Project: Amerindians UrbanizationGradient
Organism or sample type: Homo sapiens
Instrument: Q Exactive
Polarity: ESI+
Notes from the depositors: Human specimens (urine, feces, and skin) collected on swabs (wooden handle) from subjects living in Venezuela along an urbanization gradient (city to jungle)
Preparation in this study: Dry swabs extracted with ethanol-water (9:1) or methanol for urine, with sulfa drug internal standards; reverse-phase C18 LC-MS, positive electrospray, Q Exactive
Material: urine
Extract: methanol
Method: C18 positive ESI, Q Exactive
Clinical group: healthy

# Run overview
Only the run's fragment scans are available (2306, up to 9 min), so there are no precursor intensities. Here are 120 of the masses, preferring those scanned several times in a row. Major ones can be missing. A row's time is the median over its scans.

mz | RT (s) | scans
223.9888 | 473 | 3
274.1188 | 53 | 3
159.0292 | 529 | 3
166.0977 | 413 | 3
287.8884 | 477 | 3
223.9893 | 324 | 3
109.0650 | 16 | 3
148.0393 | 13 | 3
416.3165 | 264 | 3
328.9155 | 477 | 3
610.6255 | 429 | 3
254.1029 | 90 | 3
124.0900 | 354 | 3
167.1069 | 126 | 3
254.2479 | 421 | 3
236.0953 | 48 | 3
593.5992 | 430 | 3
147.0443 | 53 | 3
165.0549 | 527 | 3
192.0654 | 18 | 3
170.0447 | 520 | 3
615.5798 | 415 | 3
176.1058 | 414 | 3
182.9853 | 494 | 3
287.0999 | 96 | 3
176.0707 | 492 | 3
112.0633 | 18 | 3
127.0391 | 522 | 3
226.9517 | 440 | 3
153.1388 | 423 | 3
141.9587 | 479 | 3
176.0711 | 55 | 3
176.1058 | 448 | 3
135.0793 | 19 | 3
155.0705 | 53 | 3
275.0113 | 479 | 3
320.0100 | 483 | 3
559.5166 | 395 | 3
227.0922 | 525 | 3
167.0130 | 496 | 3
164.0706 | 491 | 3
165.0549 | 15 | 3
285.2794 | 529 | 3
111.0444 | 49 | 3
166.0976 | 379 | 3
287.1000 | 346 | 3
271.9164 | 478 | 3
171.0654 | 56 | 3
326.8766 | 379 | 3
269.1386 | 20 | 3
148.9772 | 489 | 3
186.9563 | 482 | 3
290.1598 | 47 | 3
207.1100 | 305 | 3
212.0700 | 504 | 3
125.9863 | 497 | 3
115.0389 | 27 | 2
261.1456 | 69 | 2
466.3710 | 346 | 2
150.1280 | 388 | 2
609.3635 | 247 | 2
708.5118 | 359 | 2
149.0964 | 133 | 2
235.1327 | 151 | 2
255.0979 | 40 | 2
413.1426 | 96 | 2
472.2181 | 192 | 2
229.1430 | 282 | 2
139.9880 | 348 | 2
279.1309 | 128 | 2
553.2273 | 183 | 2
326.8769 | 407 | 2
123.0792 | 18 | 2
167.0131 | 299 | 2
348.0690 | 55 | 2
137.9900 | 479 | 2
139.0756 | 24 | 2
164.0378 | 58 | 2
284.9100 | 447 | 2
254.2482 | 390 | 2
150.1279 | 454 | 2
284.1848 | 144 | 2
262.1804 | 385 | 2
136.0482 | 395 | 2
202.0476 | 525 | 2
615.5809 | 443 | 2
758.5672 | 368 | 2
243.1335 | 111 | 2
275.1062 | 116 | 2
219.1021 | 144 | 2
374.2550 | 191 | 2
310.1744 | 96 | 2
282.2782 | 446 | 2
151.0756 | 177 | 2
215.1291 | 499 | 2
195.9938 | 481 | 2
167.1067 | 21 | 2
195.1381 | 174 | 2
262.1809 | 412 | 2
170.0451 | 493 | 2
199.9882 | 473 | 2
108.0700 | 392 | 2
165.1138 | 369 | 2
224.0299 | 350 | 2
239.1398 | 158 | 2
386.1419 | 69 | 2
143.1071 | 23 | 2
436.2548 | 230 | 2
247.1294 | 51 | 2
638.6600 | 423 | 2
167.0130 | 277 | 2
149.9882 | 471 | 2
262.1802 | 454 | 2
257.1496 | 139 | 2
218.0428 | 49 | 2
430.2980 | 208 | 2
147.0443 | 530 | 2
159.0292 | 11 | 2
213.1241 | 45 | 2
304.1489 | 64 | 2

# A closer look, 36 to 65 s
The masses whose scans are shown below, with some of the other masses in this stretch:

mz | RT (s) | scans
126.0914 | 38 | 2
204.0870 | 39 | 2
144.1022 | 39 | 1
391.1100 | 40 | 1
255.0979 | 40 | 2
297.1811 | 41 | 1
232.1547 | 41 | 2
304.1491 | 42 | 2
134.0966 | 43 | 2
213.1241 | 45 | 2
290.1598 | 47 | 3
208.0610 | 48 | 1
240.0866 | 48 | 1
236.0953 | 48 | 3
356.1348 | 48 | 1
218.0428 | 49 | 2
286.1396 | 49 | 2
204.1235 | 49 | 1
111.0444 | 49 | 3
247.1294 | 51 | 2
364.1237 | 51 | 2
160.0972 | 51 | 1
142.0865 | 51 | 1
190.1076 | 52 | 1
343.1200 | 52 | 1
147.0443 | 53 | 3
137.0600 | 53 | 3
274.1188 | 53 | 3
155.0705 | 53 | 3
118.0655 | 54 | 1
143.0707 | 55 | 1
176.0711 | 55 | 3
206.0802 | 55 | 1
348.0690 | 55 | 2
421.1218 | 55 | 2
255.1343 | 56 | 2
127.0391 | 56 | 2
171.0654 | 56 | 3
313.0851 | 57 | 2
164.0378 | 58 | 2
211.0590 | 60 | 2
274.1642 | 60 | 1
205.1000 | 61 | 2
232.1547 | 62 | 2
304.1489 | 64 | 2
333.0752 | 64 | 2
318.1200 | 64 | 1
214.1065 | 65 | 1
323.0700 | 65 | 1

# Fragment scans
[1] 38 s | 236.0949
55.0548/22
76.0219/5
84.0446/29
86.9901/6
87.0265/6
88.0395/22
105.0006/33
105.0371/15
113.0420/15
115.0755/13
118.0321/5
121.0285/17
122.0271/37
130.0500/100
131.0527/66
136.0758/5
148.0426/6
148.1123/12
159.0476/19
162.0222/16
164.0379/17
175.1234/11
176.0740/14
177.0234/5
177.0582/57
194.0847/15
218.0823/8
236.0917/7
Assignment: C9H18NO4S+; most likely C9H17NO4S as [M+H]+. No structure assigned. (p = 0.98). Class: Carboxylic acids and derivatives.
Candidates for C9H17NO4S [M+H]+, with the chance of each: 2-acetamido-3-(4-hydroxybutan-2-ylsulfanyl)propanoic acid, CC(=O)NC(CSC(C)CCO)C(=O)O: 12%; CC(=O)NC(CSCC(C)CO)C(=O)O: 5%; other: 83%
Annotated peaks: 55.0548 C4H7+; 76.0219 C2H6NS+; 84.0446 C4H6NO+; 86.9901 C3H3OS+; 87.0265 C4H7S+; 88.0395 C3H6NO2+; 105.0006 C3H5O2S+; 105.0371 C4H9OS+; 113.0420 C6H9S+; 115.0755 C6H11O2+; 118.0321 C4H8NOS+; 121.0285 C7H5O2+; 122.0271 C3H8NO2S+; 130.0500 C5H8NO3+; 131.0527 C6H11OS+; 136.0758 C8H10NO+; 148.0426 C5H10NO2S+; 159.0476 C7H11O2S+; 162.0222 C5H8NO3S+; 164.0379 C5H10NO3S+; 176.0740 C7H14NO2S+; 177.0582 C7H13O3S+; 194.0847 C7H16NO3S+

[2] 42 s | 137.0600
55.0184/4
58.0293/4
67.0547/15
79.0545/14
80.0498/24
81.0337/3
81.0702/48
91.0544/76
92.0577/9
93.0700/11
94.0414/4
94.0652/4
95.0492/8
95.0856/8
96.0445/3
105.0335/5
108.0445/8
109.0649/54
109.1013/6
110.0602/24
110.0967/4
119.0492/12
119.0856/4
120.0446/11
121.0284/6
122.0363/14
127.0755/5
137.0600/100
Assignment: Ion formula C8H9O2+; adduct and structure open. (p = 1.00).
Annotated peaks: 55.0184 C3H3O+; 67.0547 C5H7+; 79.0545 C6H7+; 81.0337 C5H5O+; 81.0702 C6H9+; 91.0544 C7H7+; 93.0700 C7H9+; 95.0492 C6H7O+; 105.0335 C7H5O+; 109.0649 C7H9O+; 119.0492 C8H7O+; 121.0284 C7H5O2+; 122.0363 C7H6O2+•; 137.0600 precursor

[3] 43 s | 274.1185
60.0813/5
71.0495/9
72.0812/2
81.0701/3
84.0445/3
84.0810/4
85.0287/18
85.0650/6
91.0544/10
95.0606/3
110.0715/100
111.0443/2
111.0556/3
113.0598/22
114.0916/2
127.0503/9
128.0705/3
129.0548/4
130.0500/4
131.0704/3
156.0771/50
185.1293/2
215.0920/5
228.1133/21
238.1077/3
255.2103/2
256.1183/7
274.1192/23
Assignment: C14H15N3O3, [M+H]+: O=C(Cc1ccccc1)NC(Cc1cnc[nH]1)C(=O)O or an isomer (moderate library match).
Annotated peaks: 91.0544 C7H7+; 95.0606 C5H7N2+; 110.0715 C5H8N3+; 156.0771 C6H10N3O2+; 228.1133 C13H14N3O+; 274.1192 precursor

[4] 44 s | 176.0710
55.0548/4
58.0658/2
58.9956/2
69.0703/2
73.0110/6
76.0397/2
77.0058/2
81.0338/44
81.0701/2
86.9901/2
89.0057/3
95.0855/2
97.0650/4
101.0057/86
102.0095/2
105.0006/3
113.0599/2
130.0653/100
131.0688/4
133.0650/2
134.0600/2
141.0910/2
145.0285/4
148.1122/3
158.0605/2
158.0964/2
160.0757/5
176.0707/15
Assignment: C10H10NO2+; most likely C10H9NO2 as [M+H]+. No structure assigned. (p = 0.98). Class: Indoles and derivatives.
Candidates for C10H9NO2 [M+H]+, with the chance of each: Indole-3-acetic acid, O=C(O)Cc1c[nH]c2ccccc12: 37%; 1H-indol-3-ylmethyl formate, O=COCc1c[nH]c2ccccc12: 4%; other: 59%
Annotated peaks: 55.0548 C4H7+; 81.0338 C5H5O+; 130.0653 C9H8N+; 176.0707 precursor

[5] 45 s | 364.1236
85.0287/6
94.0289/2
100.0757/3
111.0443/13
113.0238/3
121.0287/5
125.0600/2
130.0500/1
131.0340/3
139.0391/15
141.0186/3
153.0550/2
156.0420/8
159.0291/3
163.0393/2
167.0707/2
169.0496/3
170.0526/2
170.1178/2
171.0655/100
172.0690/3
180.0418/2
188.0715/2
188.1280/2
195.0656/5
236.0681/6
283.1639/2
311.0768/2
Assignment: C14H22NO10+; most likely C14H18O10 as [M+NH4]+. No structure assigned. (p = 0.97). Class: Organooxygen compounds.
Annotated peaks: 85.0287 C4H5O2+; 111.0443 C6H7O2+; 121.0287 C7H5O2+; 139.0391 C7H7O3+; 171.0655 C8H11O4+; 195.0656 C10H11O4+

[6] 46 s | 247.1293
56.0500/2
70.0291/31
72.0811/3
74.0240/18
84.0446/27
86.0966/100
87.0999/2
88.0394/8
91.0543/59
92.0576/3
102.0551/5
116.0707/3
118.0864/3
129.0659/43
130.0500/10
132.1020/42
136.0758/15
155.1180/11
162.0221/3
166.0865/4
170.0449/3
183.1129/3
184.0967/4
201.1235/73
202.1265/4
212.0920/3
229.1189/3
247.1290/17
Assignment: C10H19N2O5+; most likely C10H18N2O5 as [M+H]+. No structure assigned. (p = 1.00).
Candidates for C10H18N2O5 [M+H]+, with the chance of each: Asp-Ile, CCC(C)C(NC(=O)C(N)CC(=O)O)C(=O)O: 7%; beta-Asp-Ile, CCC(C)C(NC(=O)CC(N)C(=O)O)C(=O)O: 3%; beta-Aspartylleucine, CC(C)CC(NC(=O)CC(N)C(=O)O)C(=O)O: 3%; other: 87%
Annotated peaks: 70.0291 C3H4NO+; 74.0240 C2H4NO2+; 84.0446 C4H6NO+; 86.0966 C5H12N+; 88.0394 C3H6NO2+; 91.0543 C7H7+; 102.0551 C4H8NO2+; 129.0659 C5H9N2O2+; 130.0500 C5H8NO3+; 132.1020 C6H14NO2+; 136.0758 C8H10NO+; 155.1180 C8H15N2O+; 201.1235 C9H17N2O3+; 247.1290 precursor

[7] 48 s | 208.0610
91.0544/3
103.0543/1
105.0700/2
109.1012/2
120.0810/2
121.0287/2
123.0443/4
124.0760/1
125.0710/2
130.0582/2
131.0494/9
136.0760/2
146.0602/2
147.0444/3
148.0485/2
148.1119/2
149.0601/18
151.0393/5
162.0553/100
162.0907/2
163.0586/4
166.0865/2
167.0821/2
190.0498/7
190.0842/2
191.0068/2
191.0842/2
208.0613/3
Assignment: C10H10NO4+; most likely C10H9NO4 as [M+H]+. No structure assigned. (p = 0.93).
Annotated peaks: 131.0494 C9H7O+; 149.0601 C9H9O2+; 151.0393 C8H7O3+; 162.0553 C9H8NO2+; 190.0498 C10H8NO3+; 208.0613 precursor

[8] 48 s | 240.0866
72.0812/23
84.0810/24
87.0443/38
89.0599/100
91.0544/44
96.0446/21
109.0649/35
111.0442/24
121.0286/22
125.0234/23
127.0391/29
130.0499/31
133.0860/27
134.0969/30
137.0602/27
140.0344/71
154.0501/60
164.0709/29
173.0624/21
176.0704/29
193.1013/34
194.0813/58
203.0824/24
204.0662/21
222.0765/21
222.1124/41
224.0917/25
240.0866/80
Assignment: Tentative composition C11H14NO5+. (p = 0.70).
Annotated peaks: 72.0812 C4H10N+; 84.0810 C5H10N+; 87.0443 C4H7O2+; 89.0599 C4H9O2+; 91.0544 C7H7+; 96.0446 C5H6NO+; 109.0649 C7H9O+; 111.0442 C6H7O2+; 121.0286 C7H5O2+; 125.0234 C6H5O3+; 127.0391 C6H7O3+; 130.0499 C5H8NO3+; 134.0969 C9H12N+; 137.0602 C8H9O2+; 140.0344 C6H6NO3+; 154.0501 C7H8NO3+; 164.0709 C9H10NO2+; 176.0704 C10H10NO2+; 194.0813 C10H12NO3+; 204.0662 C11H10NO3+; 222.0765 C11H12NO4+; 240.0866 precursor

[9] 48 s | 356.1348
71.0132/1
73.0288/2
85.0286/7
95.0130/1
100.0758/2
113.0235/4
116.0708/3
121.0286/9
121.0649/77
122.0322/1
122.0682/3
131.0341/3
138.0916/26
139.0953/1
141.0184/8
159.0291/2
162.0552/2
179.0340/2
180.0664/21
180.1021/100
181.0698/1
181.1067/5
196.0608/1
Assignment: C16H22NO8+; most likely C16H21NO8 as [M+H]+. No structure assigned. (p = 0.99). Class: Organooxygen compounds.
Candidates for C16H21NO8 [M+H]+, with the chance of each: CC(=O)NCCc1ccc(OC2OC(C(=O)O)C(O)C(O)C2O)cc1 (in silico): 21%; other: 79%
Annotated peaks: 85.0286 C4H5O2+; 121.0286 C7H5O2+; 121.0649 C8H9O+; 138.0916 C8H12NO+; 141.0184 C6H5O4+; 180.0664 C9H10NO3+; 180.1021 C10H14NO2+

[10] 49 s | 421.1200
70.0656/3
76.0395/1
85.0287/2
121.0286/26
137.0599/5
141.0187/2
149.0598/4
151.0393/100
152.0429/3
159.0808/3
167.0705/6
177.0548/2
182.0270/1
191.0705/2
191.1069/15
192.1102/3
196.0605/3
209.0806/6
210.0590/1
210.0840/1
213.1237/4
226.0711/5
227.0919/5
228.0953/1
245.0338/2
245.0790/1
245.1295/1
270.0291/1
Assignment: Ranked ion formulas (unconfirmed): C14H21N4O11+ 0.35.

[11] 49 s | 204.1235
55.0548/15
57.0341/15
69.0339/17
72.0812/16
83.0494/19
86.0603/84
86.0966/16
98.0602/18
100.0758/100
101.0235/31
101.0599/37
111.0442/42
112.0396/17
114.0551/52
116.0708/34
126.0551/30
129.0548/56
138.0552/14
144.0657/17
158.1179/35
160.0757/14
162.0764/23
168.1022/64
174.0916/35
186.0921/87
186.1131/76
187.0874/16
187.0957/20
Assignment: Ion formula C9H18NO4+; adduct and structure open. (p = 0.99).
Annotated peaks: 55.0548 C4H7+; 57.0341 C3H5O+; 69.0339 C4H5O+; 72.0812 C4H10N+; 83.0494 C5H7O+; 86.0603 C4H8NO+; 86.0966 C5H12N+; 98.0602 C5H8NO+; 100.0758 C5H10NO+; 101.0235 C4H5O3+; 101.0599 C5H9O2+; 111.0442 C6H7O2+; 112.0396 C5H6NO2+; 114.0551 C5H8NO2+; 116.0708 C5H10NO2+; 126.0551 C6H8NO2+; 129.0548 C6H9O3+; 138.0552 C7H8NO2+; 144.0657 C6H10NO3+; 158.1179 C8H16NO2+; 162.0764 C6H12NO4+; 168.1022 C9H14NO2+; 186.1131 C9H16NO3+

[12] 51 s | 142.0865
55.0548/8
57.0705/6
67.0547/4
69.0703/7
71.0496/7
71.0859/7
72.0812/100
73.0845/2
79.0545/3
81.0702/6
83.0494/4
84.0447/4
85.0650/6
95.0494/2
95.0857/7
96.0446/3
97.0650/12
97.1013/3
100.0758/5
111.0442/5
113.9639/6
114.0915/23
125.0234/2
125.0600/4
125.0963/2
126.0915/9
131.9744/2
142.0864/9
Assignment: Ion formula C7H12NO2+; adduct and structure open. (p = 1.00).
Annotated peaks: 55.0548 C4H7+; 57.0705 C4H9+; 67.0547 C5H7+; 69.0703 C5H9+; 71.0496 C4H7O+; 71.0859 C5H11+; 72.0812 C4H10N+; 81.0702 C6H9+; 83.0494 C5H7O+; 85.0650 C5H9O+; 97.0650 C6H9O+; 100.0758 C5H10NO+; 111.0442 C6H7O2+; 114.0915 C6H12NO+; 142.0864 precursor

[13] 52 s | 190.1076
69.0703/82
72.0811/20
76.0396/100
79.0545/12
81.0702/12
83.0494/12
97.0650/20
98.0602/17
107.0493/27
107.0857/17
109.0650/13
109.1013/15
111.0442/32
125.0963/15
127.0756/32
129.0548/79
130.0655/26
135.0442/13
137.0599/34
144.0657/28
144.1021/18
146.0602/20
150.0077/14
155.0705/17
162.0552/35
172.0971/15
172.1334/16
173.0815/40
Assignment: Ion formula C8H16NO4+; adduct and structure open. (p = 1.00). Class: Carboxylic acids and derivatives.
Annotated peaks: 69.0703 C5H9+; 72.0811 C4H10N+; 76.0396 C2H6NO2+; 79.0545 C6H7+; 81.0702 C6H9+; 83.0494 C5H7O+; 97.0650 C6H9O+; 98.0602 C5H8NO+; 107.0493 C7H7O+; 109.0650 C7H9O+; 111.0442 C6H7O2+; 127.0756 C7H11O2+; 129.0548 C6H9O3+; 137.0599 C8H9O2+; 144.0657 C6H10NO3+; 144.1021 C7H14NO2+; 155.0705 C8H11O3+; 172.0971 C8H14NO3+; 173.0815 C8H13O4+

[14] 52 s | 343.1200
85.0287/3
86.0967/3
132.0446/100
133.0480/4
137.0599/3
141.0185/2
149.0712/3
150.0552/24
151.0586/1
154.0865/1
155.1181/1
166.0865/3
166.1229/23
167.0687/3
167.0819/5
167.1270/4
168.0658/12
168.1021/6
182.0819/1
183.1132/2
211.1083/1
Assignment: Unassigned.

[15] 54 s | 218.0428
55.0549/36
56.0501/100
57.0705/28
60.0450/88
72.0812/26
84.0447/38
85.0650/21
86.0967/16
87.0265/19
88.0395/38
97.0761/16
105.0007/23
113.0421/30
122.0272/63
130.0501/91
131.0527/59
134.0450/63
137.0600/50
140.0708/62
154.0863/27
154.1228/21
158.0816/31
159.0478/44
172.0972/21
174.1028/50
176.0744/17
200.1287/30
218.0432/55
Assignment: Ion formula C9H9NNaO4+; adduct and structure open. This ion alone may not settle the call.

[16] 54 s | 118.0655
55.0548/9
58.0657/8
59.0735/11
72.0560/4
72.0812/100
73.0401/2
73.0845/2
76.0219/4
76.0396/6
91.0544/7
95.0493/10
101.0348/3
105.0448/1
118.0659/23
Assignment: Tentative composition C8H8N+.

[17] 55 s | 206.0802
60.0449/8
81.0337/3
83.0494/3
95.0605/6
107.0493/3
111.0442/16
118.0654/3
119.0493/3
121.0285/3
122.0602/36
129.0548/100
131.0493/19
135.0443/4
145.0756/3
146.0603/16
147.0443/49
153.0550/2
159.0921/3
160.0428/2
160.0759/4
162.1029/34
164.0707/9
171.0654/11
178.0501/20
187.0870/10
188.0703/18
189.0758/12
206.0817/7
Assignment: Ion formula C11H12NO3+; adduct and structure open. A better scan would help confirm this. (p = 0.91).
Annotated peaks: 60.0449 C2H6NO+; 111.0442 C6H7O2+; 122.0602 C7H8NO+; 129.0548 C6H9O3+; 131.0493 C9H7O+; 135.0443 C8H7O2+; 146.0603 C9H8NO+; 147.0443 C9H7O2+; 160.0759 C10H10NO+; 164.0707 C9H10NO2+; 178.0501 C9H8NO3+; 188.0703 C11H10NO2+; 206.0817 precursor

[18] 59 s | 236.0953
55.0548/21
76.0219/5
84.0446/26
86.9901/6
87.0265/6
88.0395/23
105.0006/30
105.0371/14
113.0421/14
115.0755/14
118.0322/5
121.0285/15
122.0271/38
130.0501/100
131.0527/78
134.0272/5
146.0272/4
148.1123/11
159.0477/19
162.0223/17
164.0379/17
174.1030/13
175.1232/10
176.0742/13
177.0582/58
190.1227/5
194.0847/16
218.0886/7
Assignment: C9H18NO4S+; most likely C9H17NO4S as [M+H]+. No structure assigned. (p = 0.99). Class: Carboxylic acids and derivatives.
Candidates for C9H17NO4S [M+H]+, with the chance of each: 2-acetamido-3-(4-hydroxybutan-2-ylsulfanyl)propanoic acid, CC(=O)NC(CSC(C)CCO)C(=O)O: 12%; CC(=O)NC(CSCC(C)CO)C(=O)O: 5%; other: 83%
Annotated peaks: 55.0548 C4H7+; 76.0219 C2H6NS+; 84.0446 C4H6NO+; 86.9901 C3H3OS+; 87.0265 C4H7S+; 88.0395 C3H6NO2+; 105.0006 C3H5O2S+; 105.0371 C4H9OS+; 113.0421 C6H9S+; 115.0755 C6H11O2+; 118.0322 C4H8NOS+; 121.0285 C7H5O2+; 122.0271 C3H8NO2S+; 130.0501 C5H8NO3+; 131.0527 C6H11OS+; 134.0272 C4H8NO2S+; 159.0477 C7H11O2S+; 162.0223 C5H8NO3S+; 164.0379 C5H10NO3S+; 176.0742 C7H14NO2S+; 177.0582 C7H13O3S+; 194.0847 C7H16NO3S+

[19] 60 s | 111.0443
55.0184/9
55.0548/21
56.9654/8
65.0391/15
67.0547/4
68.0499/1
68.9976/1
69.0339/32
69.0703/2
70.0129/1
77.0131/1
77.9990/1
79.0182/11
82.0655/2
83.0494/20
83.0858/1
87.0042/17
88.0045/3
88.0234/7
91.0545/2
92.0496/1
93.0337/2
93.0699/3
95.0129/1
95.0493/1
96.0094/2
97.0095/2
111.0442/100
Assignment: Ion formula C6H7O2+; adduct and structure open. (p = 0.98).
Candidates, with the chance of each: 4-hydroxy-3-methoxycyclopent-2-en-1-one, COC1=CC(=O)CC1O as [M+H-H2O]+: 20%; Hydroquinone, Oc1ccc(O)cc1 as [M+H]+: 7%; other: 73%
Annotated peaks: 55.0184 C3H3O+; 55.0548 C4H7+; 65.0391 C5H5+; 67.0547 C5H7+; 69.0339 C4H5O+; 79.0182 C5H3O+; 83.0494 C5H7O+; 93.0337 C6H5O+; 95.0129 C5H3O2+; 111.0442 precursor

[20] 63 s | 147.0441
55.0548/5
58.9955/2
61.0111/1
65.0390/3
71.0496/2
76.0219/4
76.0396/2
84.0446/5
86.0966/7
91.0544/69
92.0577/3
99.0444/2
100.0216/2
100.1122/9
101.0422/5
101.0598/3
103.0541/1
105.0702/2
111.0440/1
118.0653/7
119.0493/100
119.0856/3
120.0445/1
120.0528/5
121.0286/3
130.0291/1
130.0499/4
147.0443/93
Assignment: Ion formula C9H7O2+; adduct and structure open. (p = 1.00).
Annotated peaks: 91.0544 C7H7+; 119.0493 C8H7O+; 147.0443 precursor

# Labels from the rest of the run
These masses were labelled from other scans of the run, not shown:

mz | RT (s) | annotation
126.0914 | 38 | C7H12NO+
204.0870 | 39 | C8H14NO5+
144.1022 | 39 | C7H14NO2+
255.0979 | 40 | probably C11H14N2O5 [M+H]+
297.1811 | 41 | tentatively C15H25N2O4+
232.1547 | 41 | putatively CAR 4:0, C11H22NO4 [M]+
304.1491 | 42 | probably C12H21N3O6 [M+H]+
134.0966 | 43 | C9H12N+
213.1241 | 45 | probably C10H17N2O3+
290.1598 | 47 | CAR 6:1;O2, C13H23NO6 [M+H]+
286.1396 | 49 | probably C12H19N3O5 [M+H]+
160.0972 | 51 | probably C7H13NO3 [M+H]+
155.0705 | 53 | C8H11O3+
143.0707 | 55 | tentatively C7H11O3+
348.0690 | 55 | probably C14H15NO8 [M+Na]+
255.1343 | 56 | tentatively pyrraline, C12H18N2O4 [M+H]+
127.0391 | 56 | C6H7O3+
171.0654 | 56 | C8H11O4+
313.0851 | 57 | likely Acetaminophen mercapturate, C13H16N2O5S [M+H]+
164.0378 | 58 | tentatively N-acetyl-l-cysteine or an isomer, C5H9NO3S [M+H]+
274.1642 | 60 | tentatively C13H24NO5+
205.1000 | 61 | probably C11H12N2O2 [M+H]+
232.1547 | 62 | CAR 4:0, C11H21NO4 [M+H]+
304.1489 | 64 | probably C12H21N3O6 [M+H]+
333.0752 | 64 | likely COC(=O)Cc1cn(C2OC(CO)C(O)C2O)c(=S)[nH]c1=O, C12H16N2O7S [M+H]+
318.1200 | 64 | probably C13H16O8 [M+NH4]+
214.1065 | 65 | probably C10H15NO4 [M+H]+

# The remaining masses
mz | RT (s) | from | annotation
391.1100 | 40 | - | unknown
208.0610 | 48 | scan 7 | probably C10H9NO4 [M+H]+
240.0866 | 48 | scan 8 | tentatively C11H14NO5+
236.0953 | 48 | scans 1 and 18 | probably C9H17NO4S [M+H]+
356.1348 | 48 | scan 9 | probably C16H21NO8 [M+H]+
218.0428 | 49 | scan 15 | probably C9H9NNaO4+
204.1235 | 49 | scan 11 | C9H18NO4+
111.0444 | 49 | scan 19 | C6H7O2+
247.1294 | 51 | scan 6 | probably C10H18N2O5 [M+H]+
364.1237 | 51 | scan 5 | probably C14H18O10 [M+NH4]+
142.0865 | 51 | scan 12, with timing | probably [M+H-H2O]+ of the molecule that gives 160.0972 (C7H13NO3)
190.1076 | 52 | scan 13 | C8H16NO4+
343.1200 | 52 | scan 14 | unknown
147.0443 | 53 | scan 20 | C9H7O2+
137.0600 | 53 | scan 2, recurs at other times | C8H9O2+ (perhaps background, or a peak's tail)
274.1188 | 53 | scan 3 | tentatively O=C(Cc1ccccc1)NC(Cc1cnc[nH]1)C(=O)O or an isomer, C14H15N3O3 [M+H]+
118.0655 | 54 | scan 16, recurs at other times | tentatively C8H8N+ (perhaps background, or a peak's tail)
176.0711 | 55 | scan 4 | probably C10H9NO2 [M+H]+
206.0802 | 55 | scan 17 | probably C11H12NO3+
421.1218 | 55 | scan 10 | unknown
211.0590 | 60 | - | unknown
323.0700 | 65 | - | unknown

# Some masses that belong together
- At 51 s, 2 masses probably come from one molecule, C7H13NO3: 160.0972 [M+H]+ and 142.0865 [M+H-H2O]+.